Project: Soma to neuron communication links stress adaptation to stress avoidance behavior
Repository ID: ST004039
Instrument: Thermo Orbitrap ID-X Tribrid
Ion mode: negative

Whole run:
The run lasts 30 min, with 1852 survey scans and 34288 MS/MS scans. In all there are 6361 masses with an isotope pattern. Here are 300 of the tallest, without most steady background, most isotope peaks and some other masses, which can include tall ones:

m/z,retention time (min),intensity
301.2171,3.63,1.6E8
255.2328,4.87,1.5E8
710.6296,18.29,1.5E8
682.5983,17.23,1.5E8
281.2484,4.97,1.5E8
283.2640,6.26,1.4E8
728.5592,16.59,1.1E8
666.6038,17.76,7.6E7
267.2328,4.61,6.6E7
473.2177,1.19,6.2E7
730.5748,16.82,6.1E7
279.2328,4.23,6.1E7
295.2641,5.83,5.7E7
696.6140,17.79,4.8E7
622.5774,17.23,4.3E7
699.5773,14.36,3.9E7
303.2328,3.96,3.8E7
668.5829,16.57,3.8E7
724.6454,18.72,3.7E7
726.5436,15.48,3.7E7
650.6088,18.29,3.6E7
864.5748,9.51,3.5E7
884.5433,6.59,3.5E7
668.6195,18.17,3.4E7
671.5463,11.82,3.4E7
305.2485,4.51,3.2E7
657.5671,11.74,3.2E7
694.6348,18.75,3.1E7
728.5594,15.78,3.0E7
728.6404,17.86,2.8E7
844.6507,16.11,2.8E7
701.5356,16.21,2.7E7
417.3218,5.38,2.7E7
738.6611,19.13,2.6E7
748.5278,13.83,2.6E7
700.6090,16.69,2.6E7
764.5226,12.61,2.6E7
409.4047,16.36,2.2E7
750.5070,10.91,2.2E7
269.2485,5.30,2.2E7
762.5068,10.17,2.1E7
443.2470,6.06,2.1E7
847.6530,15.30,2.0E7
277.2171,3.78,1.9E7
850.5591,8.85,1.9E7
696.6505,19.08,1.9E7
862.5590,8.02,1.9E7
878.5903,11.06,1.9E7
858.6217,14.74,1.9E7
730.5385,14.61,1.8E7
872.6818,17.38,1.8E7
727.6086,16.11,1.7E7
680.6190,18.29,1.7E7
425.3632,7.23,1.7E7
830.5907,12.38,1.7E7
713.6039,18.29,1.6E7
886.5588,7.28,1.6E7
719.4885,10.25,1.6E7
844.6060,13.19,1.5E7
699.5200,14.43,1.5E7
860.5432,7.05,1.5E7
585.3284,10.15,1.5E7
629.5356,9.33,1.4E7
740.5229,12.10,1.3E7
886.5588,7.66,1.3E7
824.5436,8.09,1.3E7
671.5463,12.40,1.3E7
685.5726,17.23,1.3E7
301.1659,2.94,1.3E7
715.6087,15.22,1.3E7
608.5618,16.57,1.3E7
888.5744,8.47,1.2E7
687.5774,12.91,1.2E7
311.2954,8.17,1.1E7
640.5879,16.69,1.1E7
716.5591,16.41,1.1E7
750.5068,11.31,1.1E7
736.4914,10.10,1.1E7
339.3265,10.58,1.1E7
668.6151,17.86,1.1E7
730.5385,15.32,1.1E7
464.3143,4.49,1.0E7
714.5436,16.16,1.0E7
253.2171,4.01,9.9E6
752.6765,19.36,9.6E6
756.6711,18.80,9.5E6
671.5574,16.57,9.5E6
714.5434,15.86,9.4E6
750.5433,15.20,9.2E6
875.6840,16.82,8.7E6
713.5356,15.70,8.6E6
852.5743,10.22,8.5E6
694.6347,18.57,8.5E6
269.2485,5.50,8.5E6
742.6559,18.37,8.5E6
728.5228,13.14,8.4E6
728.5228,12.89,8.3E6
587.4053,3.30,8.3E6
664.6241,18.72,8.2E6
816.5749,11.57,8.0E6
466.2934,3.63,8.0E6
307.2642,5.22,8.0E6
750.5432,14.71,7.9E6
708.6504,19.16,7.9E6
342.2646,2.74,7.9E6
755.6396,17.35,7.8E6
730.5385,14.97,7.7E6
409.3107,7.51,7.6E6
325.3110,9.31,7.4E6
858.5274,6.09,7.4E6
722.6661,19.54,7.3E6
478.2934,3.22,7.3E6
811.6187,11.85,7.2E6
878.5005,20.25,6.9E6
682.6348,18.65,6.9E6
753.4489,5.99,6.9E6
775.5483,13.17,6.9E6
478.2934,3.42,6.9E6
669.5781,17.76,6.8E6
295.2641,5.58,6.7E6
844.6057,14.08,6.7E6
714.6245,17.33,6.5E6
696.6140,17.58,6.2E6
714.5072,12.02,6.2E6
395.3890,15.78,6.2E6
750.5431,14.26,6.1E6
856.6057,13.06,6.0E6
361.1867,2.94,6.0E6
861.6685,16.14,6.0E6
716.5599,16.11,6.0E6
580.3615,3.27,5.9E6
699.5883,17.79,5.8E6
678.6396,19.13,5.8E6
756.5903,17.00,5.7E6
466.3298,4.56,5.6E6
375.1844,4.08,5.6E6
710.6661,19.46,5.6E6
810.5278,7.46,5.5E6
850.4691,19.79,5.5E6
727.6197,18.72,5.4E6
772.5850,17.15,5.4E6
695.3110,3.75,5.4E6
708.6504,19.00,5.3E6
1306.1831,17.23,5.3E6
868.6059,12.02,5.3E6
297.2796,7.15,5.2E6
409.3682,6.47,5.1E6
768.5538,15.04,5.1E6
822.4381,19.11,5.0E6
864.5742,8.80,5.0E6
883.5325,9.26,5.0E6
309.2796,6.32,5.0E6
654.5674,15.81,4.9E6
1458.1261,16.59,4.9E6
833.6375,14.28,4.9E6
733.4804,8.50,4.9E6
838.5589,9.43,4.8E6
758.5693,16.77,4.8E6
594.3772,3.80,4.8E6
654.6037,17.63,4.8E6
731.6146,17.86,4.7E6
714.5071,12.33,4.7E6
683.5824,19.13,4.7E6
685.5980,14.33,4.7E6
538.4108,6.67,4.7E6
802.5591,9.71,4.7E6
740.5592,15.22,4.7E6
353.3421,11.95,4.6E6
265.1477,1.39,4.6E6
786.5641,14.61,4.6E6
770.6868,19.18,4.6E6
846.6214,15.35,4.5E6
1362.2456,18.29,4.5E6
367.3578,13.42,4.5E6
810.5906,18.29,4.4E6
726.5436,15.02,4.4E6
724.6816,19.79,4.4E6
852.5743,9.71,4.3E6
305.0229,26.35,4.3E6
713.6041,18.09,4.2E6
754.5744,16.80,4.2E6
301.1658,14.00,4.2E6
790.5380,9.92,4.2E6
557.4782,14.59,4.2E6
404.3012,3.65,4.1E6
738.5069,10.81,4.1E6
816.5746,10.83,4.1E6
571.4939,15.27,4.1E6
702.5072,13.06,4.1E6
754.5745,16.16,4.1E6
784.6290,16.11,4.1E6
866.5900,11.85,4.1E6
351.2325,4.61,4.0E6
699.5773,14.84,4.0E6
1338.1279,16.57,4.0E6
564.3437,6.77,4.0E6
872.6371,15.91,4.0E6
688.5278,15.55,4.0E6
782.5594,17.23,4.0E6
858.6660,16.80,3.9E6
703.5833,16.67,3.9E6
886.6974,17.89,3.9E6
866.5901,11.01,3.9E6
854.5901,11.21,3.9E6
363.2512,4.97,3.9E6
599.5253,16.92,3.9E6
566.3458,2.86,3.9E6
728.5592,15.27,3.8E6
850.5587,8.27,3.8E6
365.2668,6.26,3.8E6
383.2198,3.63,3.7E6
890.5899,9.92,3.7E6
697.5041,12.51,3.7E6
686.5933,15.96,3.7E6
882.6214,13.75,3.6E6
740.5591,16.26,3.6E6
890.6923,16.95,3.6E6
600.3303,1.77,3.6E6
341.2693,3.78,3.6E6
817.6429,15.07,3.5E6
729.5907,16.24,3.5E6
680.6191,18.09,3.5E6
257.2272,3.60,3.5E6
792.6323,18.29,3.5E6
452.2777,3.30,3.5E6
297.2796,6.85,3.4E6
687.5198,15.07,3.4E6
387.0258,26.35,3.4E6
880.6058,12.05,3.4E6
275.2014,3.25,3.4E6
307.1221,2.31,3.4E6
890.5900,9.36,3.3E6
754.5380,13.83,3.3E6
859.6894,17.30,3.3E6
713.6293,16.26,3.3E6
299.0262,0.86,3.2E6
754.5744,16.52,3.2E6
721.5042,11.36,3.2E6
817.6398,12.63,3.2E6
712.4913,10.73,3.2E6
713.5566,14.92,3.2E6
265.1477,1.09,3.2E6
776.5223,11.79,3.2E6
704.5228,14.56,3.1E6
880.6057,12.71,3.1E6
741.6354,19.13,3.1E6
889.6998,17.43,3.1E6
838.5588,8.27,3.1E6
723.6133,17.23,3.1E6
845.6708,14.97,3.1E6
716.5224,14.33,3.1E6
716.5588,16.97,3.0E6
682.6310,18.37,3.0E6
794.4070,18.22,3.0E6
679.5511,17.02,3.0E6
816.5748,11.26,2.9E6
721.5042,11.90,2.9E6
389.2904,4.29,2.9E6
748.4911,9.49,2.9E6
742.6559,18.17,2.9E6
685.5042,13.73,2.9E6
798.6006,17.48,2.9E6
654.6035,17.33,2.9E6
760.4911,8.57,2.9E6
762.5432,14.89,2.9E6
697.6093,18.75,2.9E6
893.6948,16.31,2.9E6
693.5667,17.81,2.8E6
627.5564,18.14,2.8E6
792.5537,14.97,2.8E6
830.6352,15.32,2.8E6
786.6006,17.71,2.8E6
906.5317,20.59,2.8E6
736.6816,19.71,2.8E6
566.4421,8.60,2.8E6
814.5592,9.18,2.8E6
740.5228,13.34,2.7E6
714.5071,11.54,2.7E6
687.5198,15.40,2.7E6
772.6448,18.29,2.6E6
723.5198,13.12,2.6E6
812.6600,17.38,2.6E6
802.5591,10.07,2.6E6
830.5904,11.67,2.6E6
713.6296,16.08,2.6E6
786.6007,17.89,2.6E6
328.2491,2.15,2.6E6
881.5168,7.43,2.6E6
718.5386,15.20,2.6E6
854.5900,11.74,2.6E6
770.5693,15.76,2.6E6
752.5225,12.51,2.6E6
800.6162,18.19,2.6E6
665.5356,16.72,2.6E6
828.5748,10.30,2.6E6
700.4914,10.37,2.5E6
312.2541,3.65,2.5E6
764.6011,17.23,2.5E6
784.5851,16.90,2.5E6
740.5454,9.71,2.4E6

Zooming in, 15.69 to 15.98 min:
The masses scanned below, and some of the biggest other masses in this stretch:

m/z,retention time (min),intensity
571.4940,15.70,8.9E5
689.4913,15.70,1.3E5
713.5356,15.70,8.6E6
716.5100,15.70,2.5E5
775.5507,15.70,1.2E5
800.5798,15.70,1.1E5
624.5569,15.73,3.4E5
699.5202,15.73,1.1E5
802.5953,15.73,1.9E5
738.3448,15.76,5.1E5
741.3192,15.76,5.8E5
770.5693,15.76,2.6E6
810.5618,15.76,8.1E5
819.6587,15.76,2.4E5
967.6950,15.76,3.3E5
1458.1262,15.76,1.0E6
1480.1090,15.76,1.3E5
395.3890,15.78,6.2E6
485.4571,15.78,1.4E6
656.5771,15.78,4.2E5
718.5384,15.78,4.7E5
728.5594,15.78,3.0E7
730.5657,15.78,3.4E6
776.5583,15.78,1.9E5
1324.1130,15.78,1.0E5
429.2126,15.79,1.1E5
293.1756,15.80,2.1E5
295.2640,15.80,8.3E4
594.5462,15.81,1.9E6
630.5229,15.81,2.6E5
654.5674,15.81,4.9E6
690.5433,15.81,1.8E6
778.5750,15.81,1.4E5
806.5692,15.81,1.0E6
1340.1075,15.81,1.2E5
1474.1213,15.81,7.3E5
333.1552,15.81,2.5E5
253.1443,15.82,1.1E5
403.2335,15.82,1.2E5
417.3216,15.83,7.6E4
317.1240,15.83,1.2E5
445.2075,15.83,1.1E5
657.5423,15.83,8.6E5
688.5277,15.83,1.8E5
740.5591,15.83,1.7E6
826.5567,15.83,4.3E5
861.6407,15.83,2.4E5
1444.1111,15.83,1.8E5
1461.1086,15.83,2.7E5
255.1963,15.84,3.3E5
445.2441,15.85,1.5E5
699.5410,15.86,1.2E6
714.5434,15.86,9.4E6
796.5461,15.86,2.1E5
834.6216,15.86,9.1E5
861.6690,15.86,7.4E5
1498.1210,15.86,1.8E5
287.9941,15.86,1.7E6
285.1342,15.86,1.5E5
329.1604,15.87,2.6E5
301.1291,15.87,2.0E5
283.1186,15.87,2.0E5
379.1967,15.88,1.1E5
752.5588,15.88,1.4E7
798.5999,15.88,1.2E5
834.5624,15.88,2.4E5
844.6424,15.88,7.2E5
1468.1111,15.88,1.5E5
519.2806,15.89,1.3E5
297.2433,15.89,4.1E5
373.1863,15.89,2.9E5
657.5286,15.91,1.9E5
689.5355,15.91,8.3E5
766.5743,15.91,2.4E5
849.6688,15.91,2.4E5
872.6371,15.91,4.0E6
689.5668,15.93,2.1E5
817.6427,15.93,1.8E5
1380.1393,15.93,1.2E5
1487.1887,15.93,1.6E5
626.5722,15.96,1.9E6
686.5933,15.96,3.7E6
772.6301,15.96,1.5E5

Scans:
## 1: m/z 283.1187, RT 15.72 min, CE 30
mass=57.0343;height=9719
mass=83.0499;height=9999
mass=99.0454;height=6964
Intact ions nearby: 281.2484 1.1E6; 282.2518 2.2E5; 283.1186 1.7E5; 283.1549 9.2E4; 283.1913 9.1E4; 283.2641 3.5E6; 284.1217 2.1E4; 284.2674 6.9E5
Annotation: Tentative composition C14H19O6-. A better scan would help confirm this. The spectrum may be mixed.
Fragment ions:
  99.0454 = C5H7O2- (loss of C9H12O4)
  83.0499 = C5H7O-
  57.0343 = C3H5O-

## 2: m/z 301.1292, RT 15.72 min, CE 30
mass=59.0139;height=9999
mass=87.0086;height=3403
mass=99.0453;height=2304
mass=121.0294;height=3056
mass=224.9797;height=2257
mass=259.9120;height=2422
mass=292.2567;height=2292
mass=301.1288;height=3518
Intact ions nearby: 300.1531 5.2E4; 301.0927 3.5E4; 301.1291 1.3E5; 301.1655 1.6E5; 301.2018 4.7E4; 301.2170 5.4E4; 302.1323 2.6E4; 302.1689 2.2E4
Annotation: Tentative composition C14H21O7-. The spectrum may be mixed.
Fragment ions:
  301.1288 = C14H21O7- (precursor)
  121.0294 = C7H5O2- (loss of C7H16O5)
  99.0453 = C5H7O2-
  87.0086 = C3H3O3-
  59.0139 = C2H3O2-

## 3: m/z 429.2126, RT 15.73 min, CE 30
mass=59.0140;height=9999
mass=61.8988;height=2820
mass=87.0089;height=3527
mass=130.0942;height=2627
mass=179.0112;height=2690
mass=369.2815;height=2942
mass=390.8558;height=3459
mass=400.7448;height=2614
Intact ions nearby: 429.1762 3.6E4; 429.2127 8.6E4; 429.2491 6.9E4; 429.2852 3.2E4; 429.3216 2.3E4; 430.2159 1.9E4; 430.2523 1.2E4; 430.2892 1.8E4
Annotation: Tentative composition C21H33O9-. A better scan would help confirm this. Much of the strong signal is not assigned to this ion. The spectrum may be mixed.

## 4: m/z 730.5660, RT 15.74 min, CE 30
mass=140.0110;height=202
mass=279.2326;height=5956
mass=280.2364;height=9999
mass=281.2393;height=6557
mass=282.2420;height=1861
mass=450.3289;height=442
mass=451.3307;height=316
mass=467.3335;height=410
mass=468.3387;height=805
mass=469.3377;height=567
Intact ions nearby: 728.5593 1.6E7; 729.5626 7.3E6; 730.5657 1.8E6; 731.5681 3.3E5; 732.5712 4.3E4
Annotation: Composition C41H79NO7P-; not identified further. Likely class: Glycerophospholipids. What was isolated is the M+2 isotope of that ion.

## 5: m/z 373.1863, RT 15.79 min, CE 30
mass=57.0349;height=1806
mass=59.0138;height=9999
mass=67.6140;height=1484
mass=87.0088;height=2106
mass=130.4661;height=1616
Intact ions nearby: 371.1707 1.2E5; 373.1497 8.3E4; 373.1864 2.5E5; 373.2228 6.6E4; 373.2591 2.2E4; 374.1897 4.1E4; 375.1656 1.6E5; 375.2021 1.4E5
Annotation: Composition C18H29O8-; not identified further.
Fragment ions:
  87.0088 = C3H3O3-
  59.0138 = C2H3O2-
  57.0349 = C3H5O-

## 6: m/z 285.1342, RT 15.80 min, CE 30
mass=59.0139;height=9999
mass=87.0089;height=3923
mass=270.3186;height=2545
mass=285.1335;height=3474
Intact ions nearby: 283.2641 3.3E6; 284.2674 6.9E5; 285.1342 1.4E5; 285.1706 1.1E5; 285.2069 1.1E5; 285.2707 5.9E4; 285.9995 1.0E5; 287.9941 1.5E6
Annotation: Ion C14H21O6-, likely [M-H]- of C14H22O6; structure open. The spectrum may be mixed.
Fragment ions:
  285.1335 = C14H21O6- (precursor)
  87.0089 = C3H3O3- (loss of C11H18O3)
  59.0139 = C2H3O2-

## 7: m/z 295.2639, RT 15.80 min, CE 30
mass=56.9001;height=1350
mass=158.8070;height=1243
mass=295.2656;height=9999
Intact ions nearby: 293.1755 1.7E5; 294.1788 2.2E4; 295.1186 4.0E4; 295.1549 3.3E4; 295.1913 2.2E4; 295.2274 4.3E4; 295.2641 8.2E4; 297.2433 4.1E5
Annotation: Composition C19H35O2-; not identified further. May be an in-source fragment. The spectrum may be mixed.

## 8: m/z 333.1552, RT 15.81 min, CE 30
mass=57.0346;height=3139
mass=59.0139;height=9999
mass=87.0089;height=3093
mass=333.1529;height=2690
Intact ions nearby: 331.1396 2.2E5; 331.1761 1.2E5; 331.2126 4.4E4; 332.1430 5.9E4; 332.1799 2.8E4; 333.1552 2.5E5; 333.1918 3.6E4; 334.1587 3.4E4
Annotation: Tentative composition C15H25O8-.
Fragment ions:
  333.1529 = C15H25O8- (precursor)
  87.0089 = C3H3O3-
  59.0139 = C2H3O2-
  57.0346 = C3H5O-

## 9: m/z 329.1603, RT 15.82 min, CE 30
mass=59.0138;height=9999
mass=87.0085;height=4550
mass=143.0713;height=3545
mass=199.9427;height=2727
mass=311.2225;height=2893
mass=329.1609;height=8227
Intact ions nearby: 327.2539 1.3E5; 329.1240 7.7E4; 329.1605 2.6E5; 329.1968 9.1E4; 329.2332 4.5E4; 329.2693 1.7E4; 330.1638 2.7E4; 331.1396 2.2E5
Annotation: Tentative composition C16H25O7-.
Fragment ions:
  329.1609 = C16H25O7- (precursor)
  143.0713 = C7H11O3- (loss of C9H14O4)
  87.0085 = C3H3O3-
  59.0138 = C2H3O2-

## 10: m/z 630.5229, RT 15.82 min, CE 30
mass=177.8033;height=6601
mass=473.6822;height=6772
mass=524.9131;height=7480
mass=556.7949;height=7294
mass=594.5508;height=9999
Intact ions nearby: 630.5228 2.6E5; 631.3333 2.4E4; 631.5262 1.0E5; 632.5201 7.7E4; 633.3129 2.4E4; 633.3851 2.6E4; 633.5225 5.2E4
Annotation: Reads as inorganic or metal-containing ion.

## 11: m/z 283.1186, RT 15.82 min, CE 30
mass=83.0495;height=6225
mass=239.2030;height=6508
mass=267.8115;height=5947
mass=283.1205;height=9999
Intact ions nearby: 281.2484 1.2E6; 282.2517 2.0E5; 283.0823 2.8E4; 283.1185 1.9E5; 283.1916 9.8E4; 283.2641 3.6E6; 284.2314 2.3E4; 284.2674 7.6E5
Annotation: Tentative composition C14H19O6-. A better scan would help confirm this. The spectrum may be mixed.

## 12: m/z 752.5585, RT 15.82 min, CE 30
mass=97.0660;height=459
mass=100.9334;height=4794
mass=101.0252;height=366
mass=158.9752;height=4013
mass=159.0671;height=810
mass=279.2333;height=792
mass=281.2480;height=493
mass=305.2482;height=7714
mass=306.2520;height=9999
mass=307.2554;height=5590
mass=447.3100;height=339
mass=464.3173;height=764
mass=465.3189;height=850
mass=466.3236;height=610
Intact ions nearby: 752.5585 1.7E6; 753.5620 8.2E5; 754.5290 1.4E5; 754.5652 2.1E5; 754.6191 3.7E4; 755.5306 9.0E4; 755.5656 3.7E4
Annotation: Composition C43H79NO7P-; not identified further. Much of the strong signal is not assigned to this ion.

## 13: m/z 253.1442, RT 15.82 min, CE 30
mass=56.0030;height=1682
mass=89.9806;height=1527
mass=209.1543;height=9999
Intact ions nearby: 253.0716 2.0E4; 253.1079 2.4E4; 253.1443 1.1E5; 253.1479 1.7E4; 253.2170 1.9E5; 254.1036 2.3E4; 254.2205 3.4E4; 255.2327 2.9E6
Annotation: Ion C14H21O4-, likely [M-H]- of C14H22O4; structure open. The spectrum may be mixed.
Candidates for C14H22O4 [M-H]-, with the chance of each:
  C=C1C(=O)OC(CCCCCCCC)C1C(=O)O: 26%
  4-methyl-2-octyl-5-oxo-2H-furan-3-carboxylic acid, CCCCCCCCC1OC(=O)C(C)=C1C(=O)O: 4%
  something else: 70%
Fragment ions:
  209.1543 = C13H21O2- (loss of CO2)

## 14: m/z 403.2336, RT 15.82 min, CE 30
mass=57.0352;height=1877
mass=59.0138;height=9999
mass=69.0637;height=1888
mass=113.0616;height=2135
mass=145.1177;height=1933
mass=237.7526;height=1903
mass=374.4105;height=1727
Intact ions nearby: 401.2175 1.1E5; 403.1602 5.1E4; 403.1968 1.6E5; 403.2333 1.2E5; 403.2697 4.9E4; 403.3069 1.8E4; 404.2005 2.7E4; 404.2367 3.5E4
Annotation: Composition C20H35O8-; not identified further. A better scan would help confirm this. The spectrum may be mixed.
Fragment ions:
  113.0616 = C6H9O2-
  59.0138 = C2H3O2-
  57.0352 = C3H5O-

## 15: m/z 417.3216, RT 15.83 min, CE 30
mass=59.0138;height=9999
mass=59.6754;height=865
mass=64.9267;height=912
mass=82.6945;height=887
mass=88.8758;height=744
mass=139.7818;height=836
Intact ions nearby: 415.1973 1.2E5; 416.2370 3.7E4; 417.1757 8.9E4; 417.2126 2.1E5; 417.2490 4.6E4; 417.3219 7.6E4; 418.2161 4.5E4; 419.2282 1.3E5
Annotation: Composition C23H45O6-; not identified further. The spectrum may be mixed.
Fragment ions:
  59.0138 = C2H3O2-

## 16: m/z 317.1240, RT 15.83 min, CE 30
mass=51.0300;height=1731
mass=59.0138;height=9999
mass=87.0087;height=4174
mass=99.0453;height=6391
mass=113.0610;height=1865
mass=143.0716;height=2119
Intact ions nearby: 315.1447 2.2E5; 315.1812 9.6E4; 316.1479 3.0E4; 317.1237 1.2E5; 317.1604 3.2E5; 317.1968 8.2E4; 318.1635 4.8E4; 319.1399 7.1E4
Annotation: Composition C14H21O8-; not identified further. A better scan would help confirm this. The spectrum may be mixed.
Fragment ions:
  143.0716 = C7H11O3- (loss of C7H10O5)
  113.0610 = C6H9O2-
  99.0453 = C5H7O2-
  87.0087 = C3H3O3-
  59.0138 = C2H3O2-

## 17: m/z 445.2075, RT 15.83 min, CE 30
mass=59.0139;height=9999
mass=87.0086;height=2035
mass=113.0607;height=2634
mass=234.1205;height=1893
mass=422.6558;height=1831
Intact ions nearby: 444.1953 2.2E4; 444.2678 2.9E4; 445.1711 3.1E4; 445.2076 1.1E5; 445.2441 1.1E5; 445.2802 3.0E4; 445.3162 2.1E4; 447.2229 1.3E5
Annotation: Tentative composition C21H33O10-. This ion alone may not settle the call. The spectrum may be mixed.
Fragment ions:
  113.0607 = C6H9O2-
  87.0086 = C3H3O3-
  59.0139 = C2H3O2-

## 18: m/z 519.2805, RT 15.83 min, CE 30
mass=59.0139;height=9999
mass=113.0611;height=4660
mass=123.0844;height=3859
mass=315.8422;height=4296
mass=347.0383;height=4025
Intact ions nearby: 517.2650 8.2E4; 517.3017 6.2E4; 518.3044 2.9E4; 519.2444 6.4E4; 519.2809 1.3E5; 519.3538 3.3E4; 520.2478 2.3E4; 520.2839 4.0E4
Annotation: Tentative composition C25H43O11-. This ion alone may not settle the call.
Fragment ions:
  113.0611 = C6H9O2-
  59.0139 = C2H3O2-

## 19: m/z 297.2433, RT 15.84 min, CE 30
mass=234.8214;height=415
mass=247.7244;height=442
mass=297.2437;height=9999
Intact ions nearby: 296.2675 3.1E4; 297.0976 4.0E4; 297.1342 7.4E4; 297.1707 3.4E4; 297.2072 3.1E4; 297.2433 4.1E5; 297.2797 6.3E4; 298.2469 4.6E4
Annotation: Composition C18H33O3-; not identified further. A better scan would help confirm this.

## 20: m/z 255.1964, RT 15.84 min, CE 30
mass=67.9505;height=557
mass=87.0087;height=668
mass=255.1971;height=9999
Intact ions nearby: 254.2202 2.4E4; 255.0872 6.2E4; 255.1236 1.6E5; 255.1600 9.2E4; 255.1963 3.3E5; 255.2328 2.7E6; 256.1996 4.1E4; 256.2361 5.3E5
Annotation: Tentative composition C15H27O3-. A better scan would help confirm this. The spectrum may be mixed.
Fragment ions:
  255.1971 = C15H27O3- (precursor)
  87.0087 = C3H3O3- (loss of C12H24)

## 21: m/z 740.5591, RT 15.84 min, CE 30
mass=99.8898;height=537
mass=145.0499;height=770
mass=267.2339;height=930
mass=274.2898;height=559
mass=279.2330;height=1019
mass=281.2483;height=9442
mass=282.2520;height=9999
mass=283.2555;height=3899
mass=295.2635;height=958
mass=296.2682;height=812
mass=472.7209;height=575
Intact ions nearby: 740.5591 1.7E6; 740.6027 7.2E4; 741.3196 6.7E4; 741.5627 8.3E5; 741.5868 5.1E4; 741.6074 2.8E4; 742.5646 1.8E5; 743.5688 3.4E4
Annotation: Composition C42H79NO7P-; not identified further. Likely class: Glycerophospholipids.
Fragment ions:
  295.2635 = C19H35O2-
  281.2483 = C18H33O2-
  279.2330 = C18H31O2-
  145.0499 = C6H9O4-

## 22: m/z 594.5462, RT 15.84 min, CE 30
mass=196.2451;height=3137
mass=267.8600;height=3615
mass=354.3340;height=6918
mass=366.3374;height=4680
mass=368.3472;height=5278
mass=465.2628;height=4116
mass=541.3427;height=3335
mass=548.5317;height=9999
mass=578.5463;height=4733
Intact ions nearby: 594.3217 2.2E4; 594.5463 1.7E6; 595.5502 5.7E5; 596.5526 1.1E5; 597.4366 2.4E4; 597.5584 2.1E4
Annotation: Tentative composition C37H72NO4-. A better scan would help confirm this. Much of the strong signal is not assigned to this ion.

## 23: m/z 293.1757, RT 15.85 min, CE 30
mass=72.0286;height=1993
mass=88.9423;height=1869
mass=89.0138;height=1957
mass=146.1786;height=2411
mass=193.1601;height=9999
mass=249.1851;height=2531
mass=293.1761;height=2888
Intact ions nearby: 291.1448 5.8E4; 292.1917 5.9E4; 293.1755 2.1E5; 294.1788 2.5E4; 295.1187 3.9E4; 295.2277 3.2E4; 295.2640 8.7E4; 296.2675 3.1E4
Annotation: Tentative composition C17H25O4-.
Fragment ions:
  293.1761 = C17H25O4- (precursor)
  249.1851 = C16H25O2- (loss of CO2)
  193.1601 = C13H21O- (loss of C4H4O3)

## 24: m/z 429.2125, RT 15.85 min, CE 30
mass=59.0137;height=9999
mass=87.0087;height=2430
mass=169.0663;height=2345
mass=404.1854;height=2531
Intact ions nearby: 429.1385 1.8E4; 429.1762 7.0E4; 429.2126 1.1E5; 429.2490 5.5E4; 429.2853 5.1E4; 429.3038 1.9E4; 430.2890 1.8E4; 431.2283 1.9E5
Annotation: Tentative composition C21H33O9-. The spectrum may be mixed.
Fragment ions:
  169.0663 = C12H9O-
  87.0087 = C3H3O3-
  59.0137 = C2H3O2-

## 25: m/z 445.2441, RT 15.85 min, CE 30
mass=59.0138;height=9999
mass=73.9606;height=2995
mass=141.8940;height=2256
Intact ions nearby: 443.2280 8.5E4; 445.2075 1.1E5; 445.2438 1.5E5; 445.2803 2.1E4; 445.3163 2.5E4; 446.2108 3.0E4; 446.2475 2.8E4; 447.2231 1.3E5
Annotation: Tentative composition C22H37O9-. A better scan would help confirm this. The spectrum may be mixed.
Fragment ions:
  59.0138 = C2H3O2-

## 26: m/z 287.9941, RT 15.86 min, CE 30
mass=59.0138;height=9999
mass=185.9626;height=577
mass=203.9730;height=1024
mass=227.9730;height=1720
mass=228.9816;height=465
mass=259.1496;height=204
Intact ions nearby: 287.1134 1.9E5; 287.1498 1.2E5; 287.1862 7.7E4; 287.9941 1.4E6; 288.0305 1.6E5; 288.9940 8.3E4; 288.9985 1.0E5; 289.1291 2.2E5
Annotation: Neutral losses: C2H4O2 to 227.9730. Tentative formulas, best first: C8H8N3O5P2-, score 0.74; C6H11NO8PS-, score 0.24. If right, neutral C8H9N3O5P2, [M-H]-. Assuming C8H8N3O5P2-: fragment formulas: 227.9730 C6H4N3O3P2-, 203.9730 C4H4N3O3P2-, 59.0138 C2H3O2-. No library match.

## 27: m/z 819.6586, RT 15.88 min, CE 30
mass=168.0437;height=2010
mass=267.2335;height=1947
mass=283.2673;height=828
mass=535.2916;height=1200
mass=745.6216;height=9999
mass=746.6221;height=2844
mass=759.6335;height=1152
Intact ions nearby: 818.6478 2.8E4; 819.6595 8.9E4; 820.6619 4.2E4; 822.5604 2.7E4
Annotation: Probably SM 38:0;O2, C43H89N2O6P, as [M+CH3COO]-.
Fragment ions:
  745.6216 = C42H86N2O6P- (loss of C3H6O2)
  267.2335 = C17H31O2-
  168.0437 = C4H11NO4P-

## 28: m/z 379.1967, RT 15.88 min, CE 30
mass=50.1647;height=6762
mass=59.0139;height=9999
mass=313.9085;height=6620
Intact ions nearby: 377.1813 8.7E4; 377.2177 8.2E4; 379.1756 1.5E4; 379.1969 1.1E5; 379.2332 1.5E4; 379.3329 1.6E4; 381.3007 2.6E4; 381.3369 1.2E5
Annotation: Tentative composition C17H31O9-. A better scan would help confirm this. Much of the strong signal is not assigned to this ion.

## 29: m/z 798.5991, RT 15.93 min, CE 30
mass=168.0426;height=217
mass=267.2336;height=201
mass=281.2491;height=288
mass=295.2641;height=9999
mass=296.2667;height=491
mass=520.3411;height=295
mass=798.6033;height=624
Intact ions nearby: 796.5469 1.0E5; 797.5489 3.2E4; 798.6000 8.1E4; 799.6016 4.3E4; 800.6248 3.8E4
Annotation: Tentative composition C45H85NO8P-. Likely class: Glycerophospholipids.
Fragment ions:
  798.6033 = C45H85NO8P- (precursor)
  295.2641 = C19H35O2-

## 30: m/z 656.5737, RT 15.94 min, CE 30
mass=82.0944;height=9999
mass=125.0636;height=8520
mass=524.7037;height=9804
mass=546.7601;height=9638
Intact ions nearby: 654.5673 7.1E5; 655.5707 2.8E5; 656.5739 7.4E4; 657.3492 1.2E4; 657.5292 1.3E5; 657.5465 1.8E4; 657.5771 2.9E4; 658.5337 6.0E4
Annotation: Tentative composition C39H76NO6-. What was isolated is the M+2 isotope of that ion.

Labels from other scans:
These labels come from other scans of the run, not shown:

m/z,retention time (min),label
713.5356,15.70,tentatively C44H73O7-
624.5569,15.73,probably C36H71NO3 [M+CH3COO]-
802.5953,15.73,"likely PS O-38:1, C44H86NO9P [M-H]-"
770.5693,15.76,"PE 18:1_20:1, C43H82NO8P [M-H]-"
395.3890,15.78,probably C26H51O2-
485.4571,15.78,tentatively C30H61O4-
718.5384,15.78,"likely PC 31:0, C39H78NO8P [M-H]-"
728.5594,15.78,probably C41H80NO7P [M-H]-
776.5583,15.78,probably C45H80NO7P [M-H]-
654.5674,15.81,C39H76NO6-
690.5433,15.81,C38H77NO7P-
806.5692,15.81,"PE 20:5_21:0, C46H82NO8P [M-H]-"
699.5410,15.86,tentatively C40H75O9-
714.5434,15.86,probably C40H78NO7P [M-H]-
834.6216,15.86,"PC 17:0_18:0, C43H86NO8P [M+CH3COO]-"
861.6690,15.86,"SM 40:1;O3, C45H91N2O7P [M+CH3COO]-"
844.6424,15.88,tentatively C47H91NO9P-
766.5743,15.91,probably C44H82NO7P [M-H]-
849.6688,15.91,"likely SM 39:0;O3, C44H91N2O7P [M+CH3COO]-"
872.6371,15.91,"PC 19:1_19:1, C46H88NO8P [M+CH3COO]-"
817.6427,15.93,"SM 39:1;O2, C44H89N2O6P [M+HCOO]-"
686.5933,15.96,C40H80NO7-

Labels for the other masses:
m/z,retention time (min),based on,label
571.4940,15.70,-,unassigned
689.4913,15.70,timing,probably [M+Cl]- of the molecule that gives 713.5356 (tentatively C42H70O5)
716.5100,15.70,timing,probably [M+NO3]- of the molecule that gives 713.5356 (tentatively C42H70O5)
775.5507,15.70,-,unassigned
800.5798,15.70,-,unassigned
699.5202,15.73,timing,probably [M+HCOO]- of the molecule that gives 713.5356 (tentatively C42H70O5)
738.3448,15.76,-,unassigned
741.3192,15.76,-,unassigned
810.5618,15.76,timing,probably [M-H+CH3COONa]- of the molecule that gives 728.5594 (C41H80NO7P)
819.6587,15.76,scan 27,"likely SM 38:0;O2, C43H89N2O6P [M+CH3COO]-"
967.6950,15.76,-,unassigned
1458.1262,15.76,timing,probably [2M-H]- of the molecule that gives 728.5594 (C41H80NO7P)
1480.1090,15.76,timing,probably [2M+Na-2H]- of the molecule that gives 728.5594 (C41H80NO7P)
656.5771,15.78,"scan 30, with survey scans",probably an isotope peak of 654.5674
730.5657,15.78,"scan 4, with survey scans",probably an isotope peak of 728.5594
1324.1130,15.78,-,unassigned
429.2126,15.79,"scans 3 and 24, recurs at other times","tentatively C21H33O9- (the spectrum may be mixed) (perhaps background, or a peak's tail)"
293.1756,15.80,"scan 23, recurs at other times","tentatively C17H25O4- (perhaps background, or a peak's tail)"
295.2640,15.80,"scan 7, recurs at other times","probably C19H35O2- (the spectrum may be mixed) (perhaps background, or a peak's tail)"
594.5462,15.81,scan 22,"tentatively C37H72NO4- (the spectrum may be mixed), which with 630.5229 and 657.5423 fits [M-H]- of C37H73NO4"
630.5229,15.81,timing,probably [M+Cl]- of the molecule that gives 594.5462 (tentatively C37H73NO4)
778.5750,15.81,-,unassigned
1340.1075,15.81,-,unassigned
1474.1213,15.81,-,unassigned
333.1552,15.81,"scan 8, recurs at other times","tentatively C15H25O8- (perhaps background, or a peak's tail)"
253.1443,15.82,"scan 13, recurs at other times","probably C14H22O4 [M-H]- (the spectrum may be mixed) (perhaps background, or a peak's tail)"
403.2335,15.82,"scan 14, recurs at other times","probably C20H35O8- (the spectrum may be mixed) (perhaps background, or a peak's tail)"
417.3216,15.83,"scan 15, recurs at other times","C23H45O6- (the spectrum may be mixed) (perhaps background, or a peak's tail)"
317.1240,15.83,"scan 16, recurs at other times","probably C14H21O8- (the spectrum may be mixed) (perhaps background, or a peak's tail)"
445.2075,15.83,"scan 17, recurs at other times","tentatively C21H33O10- (the spectrum may be mixed) (perhaps background, or a peak's tail)"
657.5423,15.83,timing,probably [M+NO3]- of the molecule that gives 594.5462 (tentatively C37H73NO4)
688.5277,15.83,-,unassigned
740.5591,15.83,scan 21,C42H79NO7P-
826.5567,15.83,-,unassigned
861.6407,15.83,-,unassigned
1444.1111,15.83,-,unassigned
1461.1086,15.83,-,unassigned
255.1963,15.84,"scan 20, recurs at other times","tentatively C15H27O3- (the spectrum may be mixed) (perhaps background, or a peak's tail)"
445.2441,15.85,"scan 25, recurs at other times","tentatively C22H37O9- (the spectrum may be mixed) (perhaps background, or a peak's tail)"
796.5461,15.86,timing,probably [M-H+CH3COONa]- of the molecule that gives 714.5434 (C40H78NO7P)
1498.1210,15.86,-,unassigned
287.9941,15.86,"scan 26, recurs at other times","unassigned (perhaps background, or a peak's tail)"
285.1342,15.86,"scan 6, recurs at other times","probably C14H22O6 [M-H]- (the spectrum may be mixed) (perhaps background, or a peak's tail)"
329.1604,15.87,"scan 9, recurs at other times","tentatively C16H25O7- (perhaps background, or a peak's tail)"
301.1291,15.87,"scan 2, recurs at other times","tentatively C14H21O7- (the spectrum may be mixed) (perhaps background, or a peak's tail)"
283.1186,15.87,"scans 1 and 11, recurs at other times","tentatively C14H19O6- (the spectrum may be mixed) (perhaps background, or a peak's tail)"
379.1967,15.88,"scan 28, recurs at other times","tentatively C17H31O9- (the spectrum may be mixed) (perhaps background, or a peak's tail)"
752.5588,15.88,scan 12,probably C43H79NO7P- (the spectrum may be mixed)
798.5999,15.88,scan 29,tentatively C45H85NO8P-
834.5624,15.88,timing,probably [M-H+HCOONa]- of the molecule that gives 766.5743 (C44H82NO7P)
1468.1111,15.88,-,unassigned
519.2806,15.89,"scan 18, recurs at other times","tentatively C25H43O11- (perhaps background, or a peak's tail)"
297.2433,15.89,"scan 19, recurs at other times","probably C18H33O3- (perhaps background, or a peak's tail)"
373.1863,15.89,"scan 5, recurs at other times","C18H29O8- (perhaps background, or a peak's tail)"
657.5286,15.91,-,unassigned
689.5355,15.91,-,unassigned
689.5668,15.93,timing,probably [M+NO3]- of the molecule that gives 686.5933 (C38H77NO5)
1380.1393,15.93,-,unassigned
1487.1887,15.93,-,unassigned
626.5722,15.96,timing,probably [M-H]- of the molecule that gives 686.5933 (C38H77NO5)
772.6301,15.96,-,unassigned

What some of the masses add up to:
- At 15.70 min, 4 masses probably come from one molecule, C42H70O5: 713.5356 [M+CH3COO]-, 699.5202 [M+HCOO]-, 689.4913 [M+Cl]- and 716.5100 [M+NO3]-.
- At 15.78 min, 4 masses probably come from one molecule, C41H80NO7P: 728.5594 [M-H]-, 810.5618 [M-H+CH3COONa]-, 1458.1262 [2M-H]- and 1480.1090 [2M+Na-2H]-.
- At 15.81 min, 3 masses probably come from one molecule, C37H73NO4: 594.5462 [M-H]-, 630.5229 [M+Cl]- and 657.5423 [M+NO3]-.
- At 15.86 min, 2 masses probably come from one molecule, C40H78NO7P: 714.5434 [M-H]- and 796.5461 [M-H+CH3COONa]-.
- At 15.91 min, 2 masses probably come from one molecule, C44H82NO7P: 766.5743 [M-H]- and 834.5624 [M-H+HCOONa]-.
- At 15.96 min, 3 masses probably come from one molecule, C38H77NO5: 686.5933 [M+CH3COO]-, 626.5722 [M-H]- and 689.5668 [M+NO3]-.